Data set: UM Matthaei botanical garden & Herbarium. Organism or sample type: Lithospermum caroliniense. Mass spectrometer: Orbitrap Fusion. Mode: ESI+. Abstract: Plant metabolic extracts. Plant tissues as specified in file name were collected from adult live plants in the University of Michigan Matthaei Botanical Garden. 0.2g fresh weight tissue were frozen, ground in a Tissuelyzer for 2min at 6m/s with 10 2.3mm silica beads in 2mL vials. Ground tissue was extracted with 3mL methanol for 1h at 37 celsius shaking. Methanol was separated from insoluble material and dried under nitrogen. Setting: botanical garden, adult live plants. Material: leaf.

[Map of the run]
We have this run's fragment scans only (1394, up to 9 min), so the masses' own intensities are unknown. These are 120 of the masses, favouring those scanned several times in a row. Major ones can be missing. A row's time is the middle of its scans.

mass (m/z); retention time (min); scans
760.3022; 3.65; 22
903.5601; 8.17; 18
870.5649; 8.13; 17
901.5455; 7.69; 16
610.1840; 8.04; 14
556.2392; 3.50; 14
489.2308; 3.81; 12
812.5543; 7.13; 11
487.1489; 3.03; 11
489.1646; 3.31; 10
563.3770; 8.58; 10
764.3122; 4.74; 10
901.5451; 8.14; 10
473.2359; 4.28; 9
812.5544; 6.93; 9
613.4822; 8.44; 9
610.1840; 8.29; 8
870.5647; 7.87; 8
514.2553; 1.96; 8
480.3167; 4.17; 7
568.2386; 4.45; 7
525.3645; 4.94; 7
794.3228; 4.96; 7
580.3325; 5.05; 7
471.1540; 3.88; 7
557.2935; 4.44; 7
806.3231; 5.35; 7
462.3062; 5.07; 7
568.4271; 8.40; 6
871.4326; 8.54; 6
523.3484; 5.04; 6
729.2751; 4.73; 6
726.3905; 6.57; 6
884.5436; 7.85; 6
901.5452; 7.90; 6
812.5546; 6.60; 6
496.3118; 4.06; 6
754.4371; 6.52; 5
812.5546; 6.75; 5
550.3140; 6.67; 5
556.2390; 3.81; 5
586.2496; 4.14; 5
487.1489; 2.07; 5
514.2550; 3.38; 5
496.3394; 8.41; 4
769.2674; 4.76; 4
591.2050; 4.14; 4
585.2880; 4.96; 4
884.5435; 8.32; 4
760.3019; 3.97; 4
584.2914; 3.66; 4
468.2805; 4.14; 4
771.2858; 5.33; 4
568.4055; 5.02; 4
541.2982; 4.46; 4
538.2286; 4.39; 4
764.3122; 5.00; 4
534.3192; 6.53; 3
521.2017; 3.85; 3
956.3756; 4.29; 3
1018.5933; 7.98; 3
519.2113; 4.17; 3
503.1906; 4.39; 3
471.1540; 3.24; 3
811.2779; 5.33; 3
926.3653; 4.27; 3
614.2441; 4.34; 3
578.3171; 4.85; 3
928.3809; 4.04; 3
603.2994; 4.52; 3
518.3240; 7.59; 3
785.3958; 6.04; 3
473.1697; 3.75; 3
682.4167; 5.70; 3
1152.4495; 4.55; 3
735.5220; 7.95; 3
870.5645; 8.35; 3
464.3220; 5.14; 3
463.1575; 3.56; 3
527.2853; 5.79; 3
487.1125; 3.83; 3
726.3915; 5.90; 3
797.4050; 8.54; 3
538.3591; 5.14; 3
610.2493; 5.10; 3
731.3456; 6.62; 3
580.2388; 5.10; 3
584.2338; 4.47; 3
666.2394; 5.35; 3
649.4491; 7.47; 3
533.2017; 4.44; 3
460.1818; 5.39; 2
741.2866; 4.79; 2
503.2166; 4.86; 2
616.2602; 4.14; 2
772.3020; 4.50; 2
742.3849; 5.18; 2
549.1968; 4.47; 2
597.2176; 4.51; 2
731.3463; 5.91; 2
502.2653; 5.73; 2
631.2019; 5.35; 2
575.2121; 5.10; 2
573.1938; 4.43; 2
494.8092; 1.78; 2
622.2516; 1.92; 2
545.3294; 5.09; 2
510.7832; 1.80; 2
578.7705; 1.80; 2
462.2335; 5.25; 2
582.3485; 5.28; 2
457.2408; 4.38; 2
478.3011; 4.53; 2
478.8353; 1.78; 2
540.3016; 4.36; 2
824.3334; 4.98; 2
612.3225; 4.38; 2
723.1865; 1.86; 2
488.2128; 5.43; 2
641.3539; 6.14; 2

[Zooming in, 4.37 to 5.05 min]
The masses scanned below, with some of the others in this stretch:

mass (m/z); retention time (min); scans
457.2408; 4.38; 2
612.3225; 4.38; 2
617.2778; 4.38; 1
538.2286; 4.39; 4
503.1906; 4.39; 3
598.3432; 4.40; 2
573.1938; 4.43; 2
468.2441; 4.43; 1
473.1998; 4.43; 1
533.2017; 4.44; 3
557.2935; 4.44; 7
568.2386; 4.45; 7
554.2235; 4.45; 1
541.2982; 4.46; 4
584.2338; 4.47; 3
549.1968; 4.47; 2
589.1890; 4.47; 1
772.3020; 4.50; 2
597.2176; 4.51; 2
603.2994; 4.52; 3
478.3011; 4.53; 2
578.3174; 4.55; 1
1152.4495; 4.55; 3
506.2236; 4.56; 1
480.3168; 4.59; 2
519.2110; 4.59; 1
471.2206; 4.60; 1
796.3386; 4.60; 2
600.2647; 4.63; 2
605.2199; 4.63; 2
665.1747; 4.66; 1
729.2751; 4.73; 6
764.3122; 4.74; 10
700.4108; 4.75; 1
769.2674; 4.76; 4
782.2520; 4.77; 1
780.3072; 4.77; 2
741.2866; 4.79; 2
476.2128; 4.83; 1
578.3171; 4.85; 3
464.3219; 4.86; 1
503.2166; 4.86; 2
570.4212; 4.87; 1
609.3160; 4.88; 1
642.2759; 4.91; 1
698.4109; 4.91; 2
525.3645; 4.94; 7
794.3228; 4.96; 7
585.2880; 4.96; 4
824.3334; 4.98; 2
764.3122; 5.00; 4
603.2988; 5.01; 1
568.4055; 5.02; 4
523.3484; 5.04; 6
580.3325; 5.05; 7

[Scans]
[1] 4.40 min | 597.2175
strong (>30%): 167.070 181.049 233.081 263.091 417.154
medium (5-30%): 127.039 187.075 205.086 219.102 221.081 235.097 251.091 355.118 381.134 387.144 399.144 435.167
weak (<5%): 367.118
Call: Tentatively COc1cc(C(=O)C2COC(c3cc(OC)c(OC4OC(CO)C(O)C(O)C4O)c(OC)c3)C2CO)cc(OC)c1O or a related isomer (C28H36O14, [M+H]+). (p = 0.51).
Peak formulas, by exact mass:
- 127.039 C6H7O3+
- 167.070 C9H11O3+
- 181.049 C9H9O4+
- 187.075 C12H11O2+
- 205.086 C12H13O3+
- 219.102 C13H15O3+
- 221.081 C12H13O4+
- 233.081 C13H13O4+
- 235.097 C13H15O4+
- 251.091 C13H15O5+
- 263.091 C14H15O5+
- 355.118 C20H19O6+
- 387.144 C21H23O7+
- 399.144 C22H23O7+
- 417.154 C22H25O8+

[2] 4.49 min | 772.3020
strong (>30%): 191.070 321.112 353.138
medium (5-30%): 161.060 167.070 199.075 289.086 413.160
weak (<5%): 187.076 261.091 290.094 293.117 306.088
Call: C35H50NO18+; most likely C35H46O18 as [M+NH4]+. No structure assigned. (p = 0.97).
Peak formulas, by exact mass:
- 161.060 C10H9O2+
- 167.070 C9H11O3+
- 191.070 C11H11O3+
- 199.075 C13H11O2+
- 289.086 C19H13O3+
- 321.112 C20H17O4+
- 353.138 C21H21O5+
- 413.160 C23H25O7+

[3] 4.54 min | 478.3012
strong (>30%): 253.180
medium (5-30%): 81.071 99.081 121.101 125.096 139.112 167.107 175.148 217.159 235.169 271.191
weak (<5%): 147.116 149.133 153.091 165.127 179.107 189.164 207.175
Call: C23H44NO9+; most likely C23H40O9 as [M+NH4]+. No structure assigned. This scan alone may not settle the call. (p = 0.79).
Peak formulas, by exact mass:
- 81.071 C6H9+
- 99.081 C6H11O+
- 121.101 C9H13+
- 125.096 C8H13O+
- 139.112 C9H15O+
- 153.091 C9H13O2+
- 165.127 C11H17O+
- 167.107 C10H15O2+
- 175.148 C13H19+
- 217.159 C15H21O+
- 235.169 C15H23O2+
- 253.180 C15H25O3+
- 271.191 C15H27O4+

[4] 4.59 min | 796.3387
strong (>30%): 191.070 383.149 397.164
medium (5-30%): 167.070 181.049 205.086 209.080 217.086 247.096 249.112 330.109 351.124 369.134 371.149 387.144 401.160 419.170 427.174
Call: C38H54NO17+; most likely C38H50O17 as [M+NH4]+. No structure assigned. (p = 0.99).
Peak formulas, by exact mass:
- 167.070 C9H11O3+
- 181.049 C9H9O4+
- 191.070 C11H11O3+
- 205.086 C12H13O3+
- 209.080 C11H13O4+
- 217.086 C13H13O3+
- 247.096 C14H15O4+
- 249.112 C14H17O4+
- 330.109 C18H18O6+•
- 369.134 C21H21O6+
- 371.149 C21H23O6+
- 383.149 C22H23O6+
- 387.144 C21H23O7+
- 397.164 C23H25O6+
- 401.160 C22H25O7+
- 419.170 C22H27O8+
- 427.174 C24H27O7+

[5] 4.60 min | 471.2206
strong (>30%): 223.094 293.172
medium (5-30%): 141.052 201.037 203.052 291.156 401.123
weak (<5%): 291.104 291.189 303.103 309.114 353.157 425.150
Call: C21H36NaO10+; most likely C21H36O10 as [M+Na]+. No structure assigned. This scan alone may not settle the call. (p = 0.89).
Peak formulas, by exact mass:
- 141.052 C5H10NaO3+
- 201.037 C6H10NaO6+
- 203.052 C6H12NaO6+
- 223.094 C10H16NaO4+
- 291.156 C15H24NaO4+
- 293.172 C15H26NaO4+
- 353.157 C16H26NaO7+

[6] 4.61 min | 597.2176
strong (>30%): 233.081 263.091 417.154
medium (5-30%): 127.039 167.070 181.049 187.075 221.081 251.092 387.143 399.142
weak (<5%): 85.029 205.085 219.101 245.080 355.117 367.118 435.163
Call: Tentatively COc1cc(C(=O)C2COC(c3cc(OC)c(OC4OC(CO)C(O)C(O)C4O)c(OC)c3)C2CO)cc(OC)c1O or a related isomer (C28H36O14, [M+H]+). (p = 0.52). Likely class: Lignan glycosides.
Peak formulas, by exact mass:
- 127.039 C6H7O3+
- 167.070 C9H11O3+
- 181.049 C9H9O4+
- 187.075 C12H11O2+
- 219.101 C13H15O3+
- 221.081 C12H13O4+
- 233.081 C13H13O4+
- 251.092 C13H15O5+
- 263.091 C14H15O5+
- 387.143 C21H23O7+
- 417.154 C22H25O8+

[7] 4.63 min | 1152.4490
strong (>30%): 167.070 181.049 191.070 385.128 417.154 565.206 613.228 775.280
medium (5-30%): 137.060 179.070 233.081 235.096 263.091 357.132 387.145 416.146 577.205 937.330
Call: By mass alone: 167.070 C9H11O3+, 137.060 C8H9O2+.

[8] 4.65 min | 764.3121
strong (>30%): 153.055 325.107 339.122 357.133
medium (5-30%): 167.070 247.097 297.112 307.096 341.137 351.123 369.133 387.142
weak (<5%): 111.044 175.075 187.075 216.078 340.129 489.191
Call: Tentatively COc1cc(C(O)C(CO)Oc2c(OC)cc(C3Oc4c(OC)cc(C=CCO)cc4C3COC3OC(CO)C(O)C(O)C3O)cc2OC)ccc1O or a related isomer (C37H46O16, [M+NH4]+). (p = 0.50). Likely class: 2-arylbenzofuran flavonoids.
Peak formulas, by exact mass:
- 153.055 C8H9O3+
- 167.070 C9H11O3+
- 247.097 C14H15O4+
- 297.112 C18H17O4+
- 307.096 C19H15O4+
- 325.107 C19H17O5+
- 339.122 C20H19O5+
- 351.123 C21H19O5+
- 357.133 C20H21O6+
- 369.133 C21H21O6+
Candidates for C37H46O16 [M+NH4]+, with the chance of each:
- 0.13 COc1cc(C(O)C(CO)Oc2c(OC)cc(C3Oc4c(OC)cc(C=CCO)cc4C3COC3OC(CO)C(O)C(O)C3O)cc2OC)ccc1O
- 0.03 COc1cc(C(O)C(CO)Oc2c(OC)cc(C3Oc4c(OC)cc(C=CCO)cc4C3CO)cc2OC)ccc1OC1OC(CO)C(O)C(O)C1O (in silico)
- 0.84 other

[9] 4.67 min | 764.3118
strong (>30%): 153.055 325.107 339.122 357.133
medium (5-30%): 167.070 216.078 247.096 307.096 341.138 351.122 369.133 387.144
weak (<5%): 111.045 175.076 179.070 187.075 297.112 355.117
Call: Tentatively COc1cc(C(O)C(CO)Oc2c(OC)cc(C3Oc4c(OC)cc(C=CCO)cc4C3COC3OC(CO)C(O)C(O)C3O)cc2OC)ccc1O or a related isomer (C37H46O16, [M+NH4]+). (p = 0.50).
Peak formulas, by exact mass:
- 153.055 C8H9O3+
- 167.070 C9H11O3+
- 247.096 C14H15O4+
- 307.096 C19H15O4+
- 325.107 C19H17O5+
- 339.122 C20H19O5+
- 341.138 C20H21O5+
- 351.122 C21H19O5+
- 357.133 C20H21O6+
- 369.133 C21H21O6+
- 387.144 C21H23O7+
Candidates for C37H46O16 [M+NH4]+, with the chance of each:
- 0.13 COc1cc(C(O)C(CO)Oc2c(OC)cc(C3Oc4c(OC)cc(C=CCO)cc4C3COC3OC(CO)C(O)C(O)C3O)cc2OC)ccc1O
- 0.03 COc1cc(C(O)C(CO)Oc2c(OC)cc(C3Oc4c(OC)cc(C=CCO)cc4C3CO)cc2OC)ccc1OC1OC(CO)C(O)C(O)C1O (in silico)
- 0.84 other

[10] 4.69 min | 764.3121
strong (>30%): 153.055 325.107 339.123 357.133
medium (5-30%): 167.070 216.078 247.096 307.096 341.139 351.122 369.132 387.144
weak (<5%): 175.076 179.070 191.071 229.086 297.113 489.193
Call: Tentatively COc1cc(C(O)C(CO)Oc2c(OC)cc(C3Oc4c(OC)cc(C=CCO)cc4C3COC3OC(CO)C(O)C(O)C3O)cc2OC)ccc1O or a related isomer (C37H46O16, [M+NH4]+). (p = 0.50).
Peak formulas, by exact mass:
- 153.055 C8H9O3+
- 167.070 C9H11O3+
- 247.096 C14H15O4+
- 307.096 C19H15O4+
- 325.107 C19H17O5+
- 339.123 C20H19O5+
- 341.139 C20H21O5+
- 351.122 C21H19O5+
- 357.133 C20H21O6+
- 369.132 C21H21O6+
- 387.144 C21H23O7+
Candidates for C37H46O16 [M+NH4]+, with the chance of each:
- 0.13 COc1cc(C(O)C(CO)Oc2c(OC)cc(C3Oc4c(OC)cc(C=CCO)cc4C3COC3OC(CO)C(O)C(O)C3O)cc2OC)ccc1O
- 0.03 COc1cc(C(O)C(CO)Oc2c(OC)cc(C3Oc4c(OC)cc(C=CCO)cc4C3CO)cc2OC)ccc1OC1OC(CO)C(O)C(O)C1O (in silico)
- 0.84 other

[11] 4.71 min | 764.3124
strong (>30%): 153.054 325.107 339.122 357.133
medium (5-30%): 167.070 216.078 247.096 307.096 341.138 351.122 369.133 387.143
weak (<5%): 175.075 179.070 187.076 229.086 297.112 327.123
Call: Tentatively COc1cc(C(O)C(CO)Oc2c(OC)cc(C3Oc4c(OC)cc(C=CCO)cc4C3COC3OC(CO)C(O)C(O)C3O)cc2OC)ccc1O or a related isomer (C37H46O16, [M+NH4]+). (p = 0.50). Likely class: 2-arylbenzofuran flavonoids.
Peak formulas, by exact mass:
- 153.054 C8H9O3+
- 167.070 C9H11O3+
- 247.096 C14H15O4+
- 297.112 C18H17O4+
- 307.096 C19H15O4+
- 325.107 C19H17O5+
- 339.122 C20H19O5+
- 341.138 C20H21O5+
- 357.133 C20H21O6+
- 369.133 C21H21O6+
- 387.143 C21H23O7+
Candidates for C37H46O16 [M+NH4]+, with the chance of each:
- 0.13 COc1cc(C(O)C(CO)Oc2c(OC)cc(C3Oc4c(OC)cc(C=CCO)cc4C3COC3OC(CO)C(O)C(O)C3O)cc2OC)ccc1O
- 0.03 COc1cc(C(O)C(CO)Oc2c(OC)cc(C3Oc4c(OC)cc(C=CCO)cc4C3CO)cc2OC)ccc1OC1OC(CO)C(O)C(O)C1O (in silico)
- 0.84 other

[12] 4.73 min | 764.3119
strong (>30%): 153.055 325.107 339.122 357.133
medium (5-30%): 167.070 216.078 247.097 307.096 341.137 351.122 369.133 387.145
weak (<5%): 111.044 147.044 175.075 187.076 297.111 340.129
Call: Tentatively COc1cc(C(O)C(CO)Oc2c(OC)cc(C3Oc4c(OC)cc(C=CCO)cc4C3COC3OC(CO)C(O)C(O)C3O)cc2OC)ccc1O or a related isomer (C37H46O16, [M+NH4]+). (p = 0.50). Likely class: 2-arylbenzofuran flavonoids.
Peak formulas, by exact mass:
- 153.055 C8H9O3+
- 167.070 C9H11O3+
- 247.097 C14H15O4+
- 307.096 C19H15O4+
- 325.107 C19H17O5+
- 339.122 C20H19O5+
- 351.122 C21H19O5+
- 357.133 C20H21O6+
- 369.133 C21H21O6+
- 387.145 C21H23O7+
Candidates for C37H46O16 [M+NH4]+, with the chance of each:
- 0.13 COc1cc(C(O)C(CO)Oc2c(OC)cc(C3Oc4c(OC)cc(C=CCO)cc4C3COC3OC(CO)C(O)C(O)C3O)cc2OC)ccc1O
- 0.03 COc1cc(C(O)C(CO)Oc2c(OC)cc(C3Oc4c(OC)cc(C=CCO)cc4C3CO)cc2OC)ccc1OC1OC(CO)C(O)C(O)C1O (in silico)
- 0.84 other

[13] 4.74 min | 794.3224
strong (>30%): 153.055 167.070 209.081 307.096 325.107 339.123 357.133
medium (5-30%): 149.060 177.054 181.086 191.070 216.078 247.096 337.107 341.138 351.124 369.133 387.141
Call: Tentatively COc1cc(C(O)C(CO)Oc2c(OC)cc(C3OC(c4cc(OC)c(O)c(OC)c4)C4COCC34)cc2OC)ccc1OC1OC(CO)C(O)C(O)C1O or a related isomer (C38H48O17, [M+NH4]+). (p = 0.51). Likely class: Lignan glycosides.
Peak formulas, by exact mass:
- 149.060 C9H9O2+
- 153.055 C8H9O3+
- 167.070 C9H11O3+
- 177.054 C10H9O3+
- 181.086 C10H13O3+
- 191.070 C11H11O3+
- 209.081 C11H13O4+
- 247.096 C14H15O4+
- 307.096 C19H15O4+
- 325.107 C19H17O5+
- 337.107 C20H17O5+
- 339.123 C20H19O5+
- 341.138 C20H21O5+
- 351.124 C21H19O5+
- 357.133 C20H21O6+
- 369.133 C21H21O6+

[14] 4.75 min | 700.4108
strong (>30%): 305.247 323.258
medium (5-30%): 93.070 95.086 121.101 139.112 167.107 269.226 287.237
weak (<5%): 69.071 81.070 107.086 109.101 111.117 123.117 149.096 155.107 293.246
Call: C32H62NO15+; most likely C32H58O15 as [M+NH4]+. No structure assigned. (p = 0.94).
Peak formulas, by exact mass:
- 69.071 C5H9+
- 81.070 C6H9+
- 93.070 C7H9+
- 95.086 C7H11+
- 111.117 C8H15+
- 121.101 C9H13+
- 139.112 C9H15O+
- 167.107 C10H15O2+
- 269.226 C20H29+
- 287.237 C20H31O+
- 305.247 C20H33O2+
- 323.258 C20H35O3+

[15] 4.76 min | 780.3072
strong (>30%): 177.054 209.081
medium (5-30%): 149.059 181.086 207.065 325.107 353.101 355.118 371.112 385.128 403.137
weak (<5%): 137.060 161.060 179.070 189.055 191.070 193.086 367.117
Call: Ion formula probably C37H50NO17+. (p = 0.50).
Peak formulas, by exact mass:
- 149.059 C9H9O2+
- 161.060 C10H9O2+
- 177.054 C10H9O3+
- 179.070 C10H11O3+
- 181.086 C10H13O3+
- 189.055 C11H9O3+
- 207.065 C11H11O4+
- 209.081 C11H13O4+
- 325.107 C19H17O5+
- 353.101 C20H17O6+
- 355.118 C20H19O6+
- 367.117 C21H19O6+
- 371.112 C20H19O7+
- 385.128 C21H21O7+

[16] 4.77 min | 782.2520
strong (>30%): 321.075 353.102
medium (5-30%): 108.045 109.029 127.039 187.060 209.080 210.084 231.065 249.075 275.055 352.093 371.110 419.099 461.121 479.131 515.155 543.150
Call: By mass alone: 127.039 C6H7O3+, 109.029 C6H5O2+, 108.045 C6H6NO+.

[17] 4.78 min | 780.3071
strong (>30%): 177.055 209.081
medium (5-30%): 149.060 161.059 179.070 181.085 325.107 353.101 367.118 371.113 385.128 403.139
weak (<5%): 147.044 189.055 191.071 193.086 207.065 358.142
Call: Ion formula probably C37H50NO17+. (p = 0.50).
Peak formulas, by exact mass:
- 149.060 C9H9O2+
- 161.059 C10H9O2+
- 177.055 C10H9O3+
- 179.070 C10H11O3+
- 181.085 C10H13O3+
- 191.071 C11H11O3+
- 209.081 C11H13O4+
- 325.107 C19H17O5+
- 367.118 C21H19O6+
- 371.113 C20H19O7+
- 385.128 C21H21O7+
- 403.139 C21H23O8+

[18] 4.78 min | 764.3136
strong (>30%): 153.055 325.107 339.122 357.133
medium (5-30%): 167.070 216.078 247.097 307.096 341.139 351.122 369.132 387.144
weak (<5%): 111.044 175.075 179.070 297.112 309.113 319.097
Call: Tentatively COc1cc(C(O)C(CO)Oc2c(OC)cc(C3Oc4c(OC)cc(C=CCO)cc4C3COC3OC(CO)C(O)C(O)C3O)cc2OC)ccc1O or a related isomer (C37H46O16, [M+NH4]+). (p = 0.50).
Peak formulas, by exact mass:
- 153.055 C8H9O3+
- 167.070 C9H11O3+
- 175.075 C11H11O2+
- 179.070 C10H11O3+
- 247.097 C14H15O4+
- 307.096 C19H15O4+
- 325.107 C19H17O5+
- 339.122 C20H19O5+
- 341.139 C20H21O5+
- 351.122 C21H19O5+
- 357.133 C20H21O6+
- 369.132 C21H21O6+
- 387.144 C21H23O7+
Candidates for C37H46O16 [M+NH4]+, with the chance of each:
- 0.13 COc1cc(C(O)C(CO)Oc2c(OC)cc(C3Oc4c(OC)cc(C=CCO)cc4C3COC3OC(CO)C(O)C(O)C3O)cc2OC)ccc1O
- 0.03 COc1cc(C(O)C(CO)Oc2c(OC)cc(C3Oc4c(OC)cc(C=CCO)cc4C3CO)cc2OC)ccc1OC1OC(CO)C(O)C(O)C1O (in silico)
- 0.84 other

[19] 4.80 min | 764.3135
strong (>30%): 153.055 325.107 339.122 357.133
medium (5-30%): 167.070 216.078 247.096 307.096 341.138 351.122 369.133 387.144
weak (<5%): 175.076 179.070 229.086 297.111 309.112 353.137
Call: Tentatively COc1cc(C(O)C(CO)Oc2c(OC)cc(C3Oc4c(OC)cc(C=CCO)cc4C3COC3OC(CO)C(O)C(O)C3O)cc2OC)ccc1O or a related isomer (C37H46O16, [M+NH4]+). (p = 0.50). Likely class: 2-arylbenzofuran flavonoids.
Peak formulas, by exact mass:
- 153.055 C8H9O3+
- 167.070 C9H11O3+
- 247.096 C14H15O4+
- 307.096 C19H15O4+
- 325.107 C19H17O5+
- 339.122 C20H19O5+
- 341.138 C20H21O5+
- 351.122 C21H19O5+
- 357.133 C20H21O6+
- 369.133 C21H21O6+
- 387.144 C21H23O7+
Candidates for C37H46O16 [M+NH4]+, with the chance of each:
- 0.13 COc1cc(C(O)C(CO)Oc2c(OC)cc(C3Oc4c(OC)cc(C=CCO)cc4C3COC3OC(CO)C(O)C(O)C3O)cc2OC)ccc1O
- 0.03 COc1cc(C(O)C(CO)Oc2c(OC)cc(C3Oc4c(OC)cc(C=CCO)cc4C3CO)cc2OC)ccc1OC1OC(CO)C(O)C(O)C1O (in silico)
- 0.84 other

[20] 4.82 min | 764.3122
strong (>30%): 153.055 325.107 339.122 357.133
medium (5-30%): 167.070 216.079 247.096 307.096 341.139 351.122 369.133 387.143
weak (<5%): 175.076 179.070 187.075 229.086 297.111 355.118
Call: Tentatively COc1cc(C(O)C(CO)Oc2c(OC)cc(C3Oc4c(OC)cc(C=CCO)cc4C3COC3OC(CO)C(O)C(O)C3O)cc2OC)ccc1O or a related isomer (C37H46O16, [M+NH4]+). (p = 0.50). Likely class: 2-arylbenzofuran flavonoids.
Peak formulas, by exact mass:
- 153.055 C8H9O3+
- 167.070 C9H11O3+
- 175.076 C11H11O2+
- 179.070 C10H11O3+
- 247.096 C14H15O4+
- 307.096 C19H15O4+
- 325.107 C19H17O5+
- 339.122 C20H19O5+
- 341.139 C20H21O5+
- 357.133 C20H21O6+
- 369.133 C21H21O6+
- 387.143 C21H23O7+
Candidates for C37H46O16 [M+NH4]+, with the chance of each:
- 0.13 COc1cc(C(O)C(CO)Oc2c(OC)cc(C3Oc4c(OC)cc(C=CCO)cc4C3COC3OC(CO)C(O)C(O)C3O)cc2OC)ccc1O
- 0.03 COc1cc(C(O)C(CO)Oc2c(OC)cc(C3Oc4c(OC)cc(C=CCO)cc4C3CO)cc2OC)ccc1OC1OC(CO)C(O)C(O)C1O (in silico)
- 0.84 other

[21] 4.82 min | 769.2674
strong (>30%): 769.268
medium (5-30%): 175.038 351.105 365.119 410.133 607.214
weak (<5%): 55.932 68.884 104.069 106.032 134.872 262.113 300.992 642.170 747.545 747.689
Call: Elutes with scan 8, and the two masses fit one molecule, C37H46O16, as [M+NH4]+ there and [M+Na]+ here. So this ion is probably C37H46NaO16+.
Peak formulas, by exact mass:
- 175.038 C8H8NaO3+
- 351.105 C15H20NaO8+
- 410.133 C21H23NaO7+•
- 607.214 C31H36NaO11+
- 769.268 C37H46NaO16+ precursor

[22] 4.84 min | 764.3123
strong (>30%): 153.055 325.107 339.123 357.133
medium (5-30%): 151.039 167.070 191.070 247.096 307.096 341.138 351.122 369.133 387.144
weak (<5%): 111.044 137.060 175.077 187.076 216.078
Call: Tentatively COc1cc(C(O)C(CO)Oc2c(OC)cc(C3Oc4c(OC)cc(C=CCO)cc4C3COC3OC(CO)C(O)C(O)C3O)cc2OC)ccc1O or a related isomer (C37H46O16, [M+NH4]+). (p = 0.50). Likely class: 2-arylbenzofuran flavonoids.
Peak formulas, by exact mass:
- 151.039 C8H7O3+
- 153.055 C8H9O3+
- 167.070 C9H11O3+
- 187.076 C12H11O2+
- 191.070 C11H11O3+
- 247.096 C14H15O4+
- 307.096 C19H15O4+
- 325.107 C19H17O5+
- 339.123 C20H19O5+
- 341.138 C20H21O5+
- 351.122 C21H19O5+
- 357.133 C20H21O6+
- 369.133 C21H21O6+
- 387.144 C21H23O7+
Candidates for C37H46O16 [M+NH4]+, with the chance of each:
- 0.13 COc1cc(C(O)C(CO)Oc2c(OC)cc(C3Oc4c(OC)cc(C=CCO)cc4C3COC3OC(CO)C(O)C(O)C3O)cc2OC)ccc1O
- 0.03 COc1cc(C(O)C(CO)Oc2c(OC)cc(C3Oc4c(OC)cc(C=CCO)cc4C3CO)cc2OC)ccc1OC1OC(CO)C(O)C(O)C1O (in silico)
- 0.84 other

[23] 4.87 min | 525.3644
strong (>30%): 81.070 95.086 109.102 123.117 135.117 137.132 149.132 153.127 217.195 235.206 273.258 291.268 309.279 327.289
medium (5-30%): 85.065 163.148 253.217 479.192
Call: Ranked ion formulas (unconfirmed): C27H49N4O6+ 0.17. By mass alone: 163.148 C12H19+, 153.127 C10H17O+, 149.132 C11H17+, 137.132 C10H17+, 135.117 C10H15+, 123.117 C9H15+, 95.086 C7H11+.

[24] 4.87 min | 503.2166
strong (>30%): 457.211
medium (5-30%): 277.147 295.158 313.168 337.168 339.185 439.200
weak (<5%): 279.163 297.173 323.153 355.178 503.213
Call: Ranked ion formulas (unconfirmed): C21H35N4O8S+ 0.32. Losses from the precursor: CH2O2 to 457.211.

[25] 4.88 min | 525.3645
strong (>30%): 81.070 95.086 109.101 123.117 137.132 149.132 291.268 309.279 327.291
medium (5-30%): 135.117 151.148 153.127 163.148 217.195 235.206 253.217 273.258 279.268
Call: Ranked ion formulas (unconfirmed): C27H49N4O6+ 0.20. By mass alone: 163.148 C12H19+, 153.127 C10H17O+, 151.148 C11H19+, 149.132 C11H17+, 137.132 C10H17+, 135.117 C10H15+, 123.117 C9H15+, 109.101 C8H13+.

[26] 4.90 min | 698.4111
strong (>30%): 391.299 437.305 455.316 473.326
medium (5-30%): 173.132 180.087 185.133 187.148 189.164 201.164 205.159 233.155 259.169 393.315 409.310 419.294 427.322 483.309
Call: Tentatively CC1(C)CCC2(C(=O)OC3OC(CO)C(O)C(O)C3O)CCC3(C)C(=CCC4C5(C)CC(O)C(O)C(C)(OC=O)C5CCC43C)C2C1O or a related isomer (C36H56O12, [M+NH4]+). (p = 0.52).
Peak formulas, by exact mass:
- 173.132 C13H17+
- 180.087 C6H14NO5+
- 185.133 C14H17+
- 187.148 C14H19+
- 189.164 C14H21+
- 201.164 C15H21+
- 205.159 C14H21O+
- 259.169 C17H23O2+
- 393.315 C28H41O+
- 409.310 C28H41O2+
- 455.316 C29H43O4+
- 473.326 C29H45O5+

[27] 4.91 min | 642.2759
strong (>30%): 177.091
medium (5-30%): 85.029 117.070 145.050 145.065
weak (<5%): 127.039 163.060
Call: Ion formula probably C30H44NO14+. This ion alone may not settle the call. (p = 0.53).
Peak formulas, by exact mass:
- 85.029 C4H5O2+
- 117.070 C9H9+
- 145.050 C6H9O4+
- 145.065 C10H9O+
- 177.091 C11H13O2+

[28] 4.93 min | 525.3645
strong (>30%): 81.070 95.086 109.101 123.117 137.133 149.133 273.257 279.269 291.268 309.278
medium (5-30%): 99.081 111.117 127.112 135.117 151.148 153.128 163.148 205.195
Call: Ranked ion formulas (unconfirmed): C27H49N4O6+ 0.23. By mass alone: 163.148 C12H19+, 153.128 C10H17O+, 151.148 C11H19+, 149.133 C11H17+, 137.133 C10H17+, 135.117 C10H15+, 127.112 C8H15O+, 123.117 C9H15+, 109.101 C8H13+, 95.086 C7H11+, 81.070 C6H9+.

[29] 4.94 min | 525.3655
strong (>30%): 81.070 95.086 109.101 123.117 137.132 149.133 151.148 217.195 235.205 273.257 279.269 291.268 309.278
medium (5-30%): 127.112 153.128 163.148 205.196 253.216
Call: By mass alone: 163.148 C12H19+, 153.128 C10H17O+, 151.148 C11H19+, 149.133 C11H17+, 137.132 C10H17+, 127.112 C8H15O+, 123.117 C9H15+, 109.101 C8H13+, 95.086 C7H11+.

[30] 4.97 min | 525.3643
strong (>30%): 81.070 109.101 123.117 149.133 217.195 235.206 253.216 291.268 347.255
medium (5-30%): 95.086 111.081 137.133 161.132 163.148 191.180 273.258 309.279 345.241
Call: Ranked ion formulas (unconfirmed): C27H49N4O6+ 0.20. By mass alone: 163.148 C12H19+, 149.133 C11H17+, 137.133 C10H17+, 123.117 C9H15+, 111.081 C7H11O+, 109.101 C8H13+, 95.086 C7H11+.

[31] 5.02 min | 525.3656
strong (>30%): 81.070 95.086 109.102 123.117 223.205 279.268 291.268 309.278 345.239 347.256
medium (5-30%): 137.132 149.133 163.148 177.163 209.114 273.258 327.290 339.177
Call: By mass alone: 163.148 C12H19+, 149.133 C11H17+, 137.132 C10H17+, 123.117 C9H15+, 109.102 C8H13+, 95.086 C7H11+.

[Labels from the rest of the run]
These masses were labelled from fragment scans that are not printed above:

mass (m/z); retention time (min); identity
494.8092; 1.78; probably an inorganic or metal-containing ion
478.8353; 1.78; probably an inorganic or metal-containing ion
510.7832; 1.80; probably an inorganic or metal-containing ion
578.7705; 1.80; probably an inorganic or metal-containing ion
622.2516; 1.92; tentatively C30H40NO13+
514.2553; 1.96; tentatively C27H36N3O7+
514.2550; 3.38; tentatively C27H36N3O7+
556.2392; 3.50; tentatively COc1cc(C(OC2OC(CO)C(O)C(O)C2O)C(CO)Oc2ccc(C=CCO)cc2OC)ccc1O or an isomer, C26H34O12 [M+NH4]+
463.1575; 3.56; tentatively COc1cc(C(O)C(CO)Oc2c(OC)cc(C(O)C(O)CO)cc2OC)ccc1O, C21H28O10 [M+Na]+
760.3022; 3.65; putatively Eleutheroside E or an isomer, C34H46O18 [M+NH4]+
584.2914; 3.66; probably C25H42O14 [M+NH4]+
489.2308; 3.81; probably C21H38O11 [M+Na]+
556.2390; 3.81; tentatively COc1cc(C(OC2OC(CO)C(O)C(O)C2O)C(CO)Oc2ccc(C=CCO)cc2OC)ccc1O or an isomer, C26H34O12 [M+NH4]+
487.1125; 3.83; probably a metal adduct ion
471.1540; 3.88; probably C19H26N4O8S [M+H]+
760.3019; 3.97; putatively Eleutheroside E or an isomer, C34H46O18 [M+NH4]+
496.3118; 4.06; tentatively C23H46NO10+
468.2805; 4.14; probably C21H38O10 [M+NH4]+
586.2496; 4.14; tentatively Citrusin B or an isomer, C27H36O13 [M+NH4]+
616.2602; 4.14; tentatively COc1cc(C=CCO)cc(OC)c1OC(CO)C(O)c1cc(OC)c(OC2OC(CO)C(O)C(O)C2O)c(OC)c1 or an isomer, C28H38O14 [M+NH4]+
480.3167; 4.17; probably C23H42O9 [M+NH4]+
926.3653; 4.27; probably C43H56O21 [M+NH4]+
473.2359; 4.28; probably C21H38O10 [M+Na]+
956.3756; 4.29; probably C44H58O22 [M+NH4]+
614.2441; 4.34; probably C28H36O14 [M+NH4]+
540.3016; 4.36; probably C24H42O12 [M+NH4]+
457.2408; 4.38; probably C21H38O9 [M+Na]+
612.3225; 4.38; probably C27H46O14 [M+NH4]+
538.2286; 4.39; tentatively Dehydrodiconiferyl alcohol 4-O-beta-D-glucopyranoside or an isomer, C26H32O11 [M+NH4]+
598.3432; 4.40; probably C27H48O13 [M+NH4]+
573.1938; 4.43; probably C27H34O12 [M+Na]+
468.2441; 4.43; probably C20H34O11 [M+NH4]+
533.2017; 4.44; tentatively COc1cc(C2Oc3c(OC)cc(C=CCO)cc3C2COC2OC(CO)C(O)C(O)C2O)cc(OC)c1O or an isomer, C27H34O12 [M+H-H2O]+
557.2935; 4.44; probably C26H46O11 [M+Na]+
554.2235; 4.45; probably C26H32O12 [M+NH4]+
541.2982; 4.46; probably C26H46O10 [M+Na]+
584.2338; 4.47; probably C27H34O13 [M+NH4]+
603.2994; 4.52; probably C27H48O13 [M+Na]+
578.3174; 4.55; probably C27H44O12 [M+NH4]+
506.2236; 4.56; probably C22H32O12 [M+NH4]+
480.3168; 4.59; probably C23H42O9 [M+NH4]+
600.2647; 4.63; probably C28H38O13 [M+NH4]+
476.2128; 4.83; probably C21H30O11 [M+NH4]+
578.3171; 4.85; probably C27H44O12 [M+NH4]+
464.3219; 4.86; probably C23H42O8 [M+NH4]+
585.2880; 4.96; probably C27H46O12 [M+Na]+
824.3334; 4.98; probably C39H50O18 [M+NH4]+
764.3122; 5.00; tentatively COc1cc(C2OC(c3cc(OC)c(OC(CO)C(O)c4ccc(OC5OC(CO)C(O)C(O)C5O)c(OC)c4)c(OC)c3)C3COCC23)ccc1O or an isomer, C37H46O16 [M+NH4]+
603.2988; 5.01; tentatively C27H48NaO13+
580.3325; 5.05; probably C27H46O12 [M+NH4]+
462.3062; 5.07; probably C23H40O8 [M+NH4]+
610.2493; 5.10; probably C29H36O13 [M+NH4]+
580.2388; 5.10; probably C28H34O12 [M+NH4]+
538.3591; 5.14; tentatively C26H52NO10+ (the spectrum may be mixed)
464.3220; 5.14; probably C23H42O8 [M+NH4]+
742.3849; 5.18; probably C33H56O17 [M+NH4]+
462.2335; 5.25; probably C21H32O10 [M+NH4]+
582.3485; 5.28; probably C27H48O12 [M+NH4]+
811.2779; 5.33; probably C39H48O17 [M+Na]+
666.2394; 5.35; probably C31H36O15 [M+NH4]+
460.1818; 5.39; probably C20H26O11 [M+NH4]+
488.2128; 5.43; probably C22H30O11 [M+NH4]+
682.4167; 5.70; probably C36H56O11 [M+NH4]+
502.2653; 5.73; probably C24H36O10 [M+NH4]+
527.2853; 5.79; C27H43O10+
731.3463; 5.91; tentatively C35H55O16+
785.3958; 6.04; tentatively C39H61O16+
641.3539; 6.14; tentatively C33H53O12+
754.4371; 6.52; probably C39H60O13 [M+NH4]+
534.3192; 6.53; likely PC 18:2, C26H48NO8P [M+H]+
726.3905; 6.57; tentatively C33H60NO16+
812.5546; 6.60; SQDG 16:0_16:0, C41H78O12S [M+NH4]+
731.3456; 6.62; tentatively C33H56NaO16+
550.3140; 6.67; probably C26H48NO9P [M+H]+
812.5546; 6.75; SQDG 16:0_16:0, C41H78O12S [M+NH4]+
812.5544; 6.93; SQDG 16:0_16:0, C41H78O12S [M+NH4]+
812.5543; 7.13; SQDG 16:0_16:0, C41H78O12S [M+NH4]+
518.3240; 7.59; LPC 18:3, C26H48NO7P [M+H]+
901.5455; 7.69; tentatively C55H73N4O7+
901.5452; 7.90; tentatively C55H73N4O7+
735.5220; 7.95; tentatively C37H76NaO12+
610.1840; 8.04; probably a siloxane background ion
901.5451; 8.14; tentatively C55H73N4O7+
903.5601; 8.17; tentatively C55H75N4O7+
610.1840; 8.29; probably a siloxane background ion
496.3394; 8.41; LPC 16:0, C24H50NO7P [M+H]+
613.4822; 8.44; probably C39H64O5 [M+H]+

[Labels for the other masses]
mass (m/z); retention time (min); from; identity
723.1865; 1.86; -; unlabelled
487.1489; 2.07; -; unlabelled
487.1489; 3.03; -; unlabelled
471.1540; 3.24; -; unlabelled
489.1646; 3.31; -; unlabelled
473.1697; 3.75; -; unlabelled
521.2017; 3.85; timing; probably [M+H-H2O]+ of the molecule that gives 556.2390 (C26H34O12)
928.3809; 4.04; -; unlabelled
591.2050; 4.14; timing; probably [M+Na]+ of the molecule that gives 586.2496 (tentatively Citrusin B or an isomer)
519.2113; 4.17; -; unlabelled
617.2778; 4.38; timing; probably [M+Na]+ of the molecule that gives 612.3225 (C27H46O14)
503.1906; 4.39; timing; probably [M+H-H2O]+ of the molecule that gives 538.2286 (C26H32O11)
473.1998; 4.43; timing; probably [M+Na]+ of the molecule that gives 468.2441 (C20H34O11)
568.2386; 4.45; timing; probably [M+NH4]+ of the molecule that gives 533.2017 (C27H34O12)
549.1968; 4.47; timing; probably [M+H-H2O]+ of the molecule that gives 584.2338 (C27H34O13)
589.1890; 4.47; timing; probably [M+Na]+ of the molecule that gives 584.2338 (C27H34O13)
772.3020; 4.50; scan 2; probably C35H46O18 [M+NH4]+
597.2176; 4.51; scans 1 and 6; tentatively COc1cc(C(=O)C2COC(c3cc(OC)c(OC4OC(CO)C(O)C(O)C4O)c(OC)c3)C2CO)cc(OC)c1O or an isomer, C28H36O14 [M+H]+
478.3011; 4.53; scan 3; probably C23H40O9 [M+NH4]+
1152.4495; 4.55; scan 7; unlabelled
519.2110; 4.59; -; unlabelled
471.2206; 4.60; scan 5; probably C21H36O10 [M+Na]+
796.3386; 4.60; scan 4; probably C38H50O17 [M+NH4]+
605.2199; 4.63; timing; probably [M+Na]+ of the molecule that gives 600.2647 (C28H38O13)
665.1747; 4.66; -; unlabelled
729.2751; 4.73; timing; probably [M+H-H2O]+ of the molecule that gives 764.3122 (C37H46O16)
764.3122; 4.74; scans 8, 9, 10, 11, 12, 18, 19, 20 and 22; tentatively COc1cc(C(O)C(CO)Oc2c(OC)cc(C3Oc4c(OC)cc(C=CCO)cc4C3COC3OC(CO)C(O)C(O)C3O)cc2OC)ccc1O or an isomer, C37H46O16 [M+NH4]+
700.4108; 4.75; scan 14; probably C32H58O15 [M+NH4]+
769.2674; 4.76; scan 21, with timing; probably [M+Na]+ of the molecule that gives 764.3122 (C37H46O16)
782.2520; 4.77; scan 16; unlabelled
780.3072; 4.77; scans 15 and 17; tentatively C37H50NO17+
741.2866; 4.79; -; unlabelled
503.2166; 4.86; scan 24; unlabelled
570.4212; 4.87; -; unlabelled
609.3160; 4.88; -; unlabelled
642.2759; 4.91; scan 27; tentatively C30H44NO14+
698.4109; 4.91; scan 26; tentatively CC1(C)CCC2(C(=O)OC3OC(CO)C(O)C(O)C3O)CCC3(C)C(=CCC4C5(C)CC(O)C(O)C(C)(OC=O)C5CCC43C)C2C1O or an isomer, C36H56O12 [M+NH4]+
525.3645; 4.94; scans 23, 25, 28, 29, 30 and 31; unlabelled
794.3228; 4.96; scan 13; tentatively COc1cc(C(O)C(CO)Oc2c(OC)cc(C3OC(c4cc(OC)c(O)c(OC)c4)C4COCC34)cc2OC)ccc1OC1OC(CO)C(O)C(O)C1O or an isomer, C38H48O17 [M+NH4]+
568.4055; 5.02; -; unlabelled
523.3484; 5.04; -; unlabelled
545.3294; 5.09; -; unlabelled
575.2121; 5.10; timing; probably [M+H-H2O]+ of the molecule that gives 610.2493 (C29H36O13)
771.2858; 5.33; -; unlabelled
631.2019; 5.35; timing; probably [M+H-H2O]+ of the molecule that gives 666.2394 (C31H36O15)
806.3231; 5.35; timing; probably [M+NH4]+ of the molecule that gives 811.2779 (C39H48O17)
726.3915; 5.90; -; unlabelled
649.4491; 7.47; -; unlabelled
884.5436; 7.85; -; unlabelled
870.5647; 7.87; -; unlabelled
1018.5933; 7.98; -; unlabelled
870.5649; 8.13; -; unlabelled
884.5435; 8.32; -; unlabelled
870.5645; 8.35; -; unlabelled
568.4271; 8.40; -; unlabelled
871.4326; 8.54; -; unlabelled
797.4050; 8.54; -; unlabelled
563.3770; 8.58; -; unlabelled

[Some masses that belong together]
- At 3.81 min, 2 masses probably come from one molecule, tentatively COc1cc(C(OC2OC(CO)C(O)C(O)C2O)C(CO)Oc2ccc(C=CCO)cc2OC)ccc1O or an isomer (C26H34O12): 556.2390 [M+NH4]+ and 521.2017 [M+H-H2O]+.
- At 4.14 min, 2 masses probably come from one molecule, tentatively Citrusin B or an isomer (C27H36O13): 586.2496 [M+NH4]+ and 591.2050 [M+Na]+.
- At 4.38 min, 2 masses probably come from one molecule, C27H46O14: 612.3225 [M+NH4]+ and 617.2778 [M+Na]+.
- At 4.39 min, 2 masses probably come from one molecule, tentatively Dehydrodiconiferyl alcohol 4-O-beta-D-glucopyranoside or an isomer (C26H32O11): 538.2286 [M+NH4]+ and 503.1906 [M+H-H2O]+.
- At 4.43 min, 2 masses probably come from one molecule, C20H34O11: 468.2441 [M+NH4]+ and 473.1998 [M+Na]+.
- At 4.44 min, 2 masses probably come from one molecule, tentatively COc1cc(C2Oc3c(OC)cc(C=CCO)cc3C2COC2OC(CO)C(O)C(O)C2O)cc(OC)c1O or an isomer (C27H34O12): 533.2017 [M+H-H2O]+ and 568.2386 [M+NH4]+.
- At 4.47 min, 3 masses probably come from one molecule, C27H34O13: 584.2338 [M+NH4]+, 589.1890 [M+Na]+ and 549.1968 [M+H-H2O]+.
- At 4.63 min, 2 masses probably come from one molecule, C28H38O13: 600.2647 [M+NH4]+ and 605.2199 [M+Na]+.
- At 4.74 min, 3 masses probably come from one molecule, tentatively COc1cc(C(O)C(CO)Oc2c(OC)cc(C3Oc4c(OC)cc(C=CCO)cc4C3COC3OC(CO)C(O)C(O)C3O)cc2OC)ccc1O or an isomer (C37H46O16): 764.3122 [M+NH4]+, 769.2674 [M+Na]+ and 729.2751 [M+H-H2O]+.
- At 5.10 min, 2 masses probably come from one molecule, C29H36O13: 610.2493 [M+NH4]+ and 575.2121 [M+H-H2O]+.
- At 5.33 min, 2 masses probably come from one molecule, C39H48O17: 811.2779 [M+Na]+ and 806.3231 [M+NH4]+.
- At 5.35 min, 2 masses probably come from one molecule, C31H36O15: 666.2394 [M+NH4]+ and 631.2019 [M+H-H2O]+.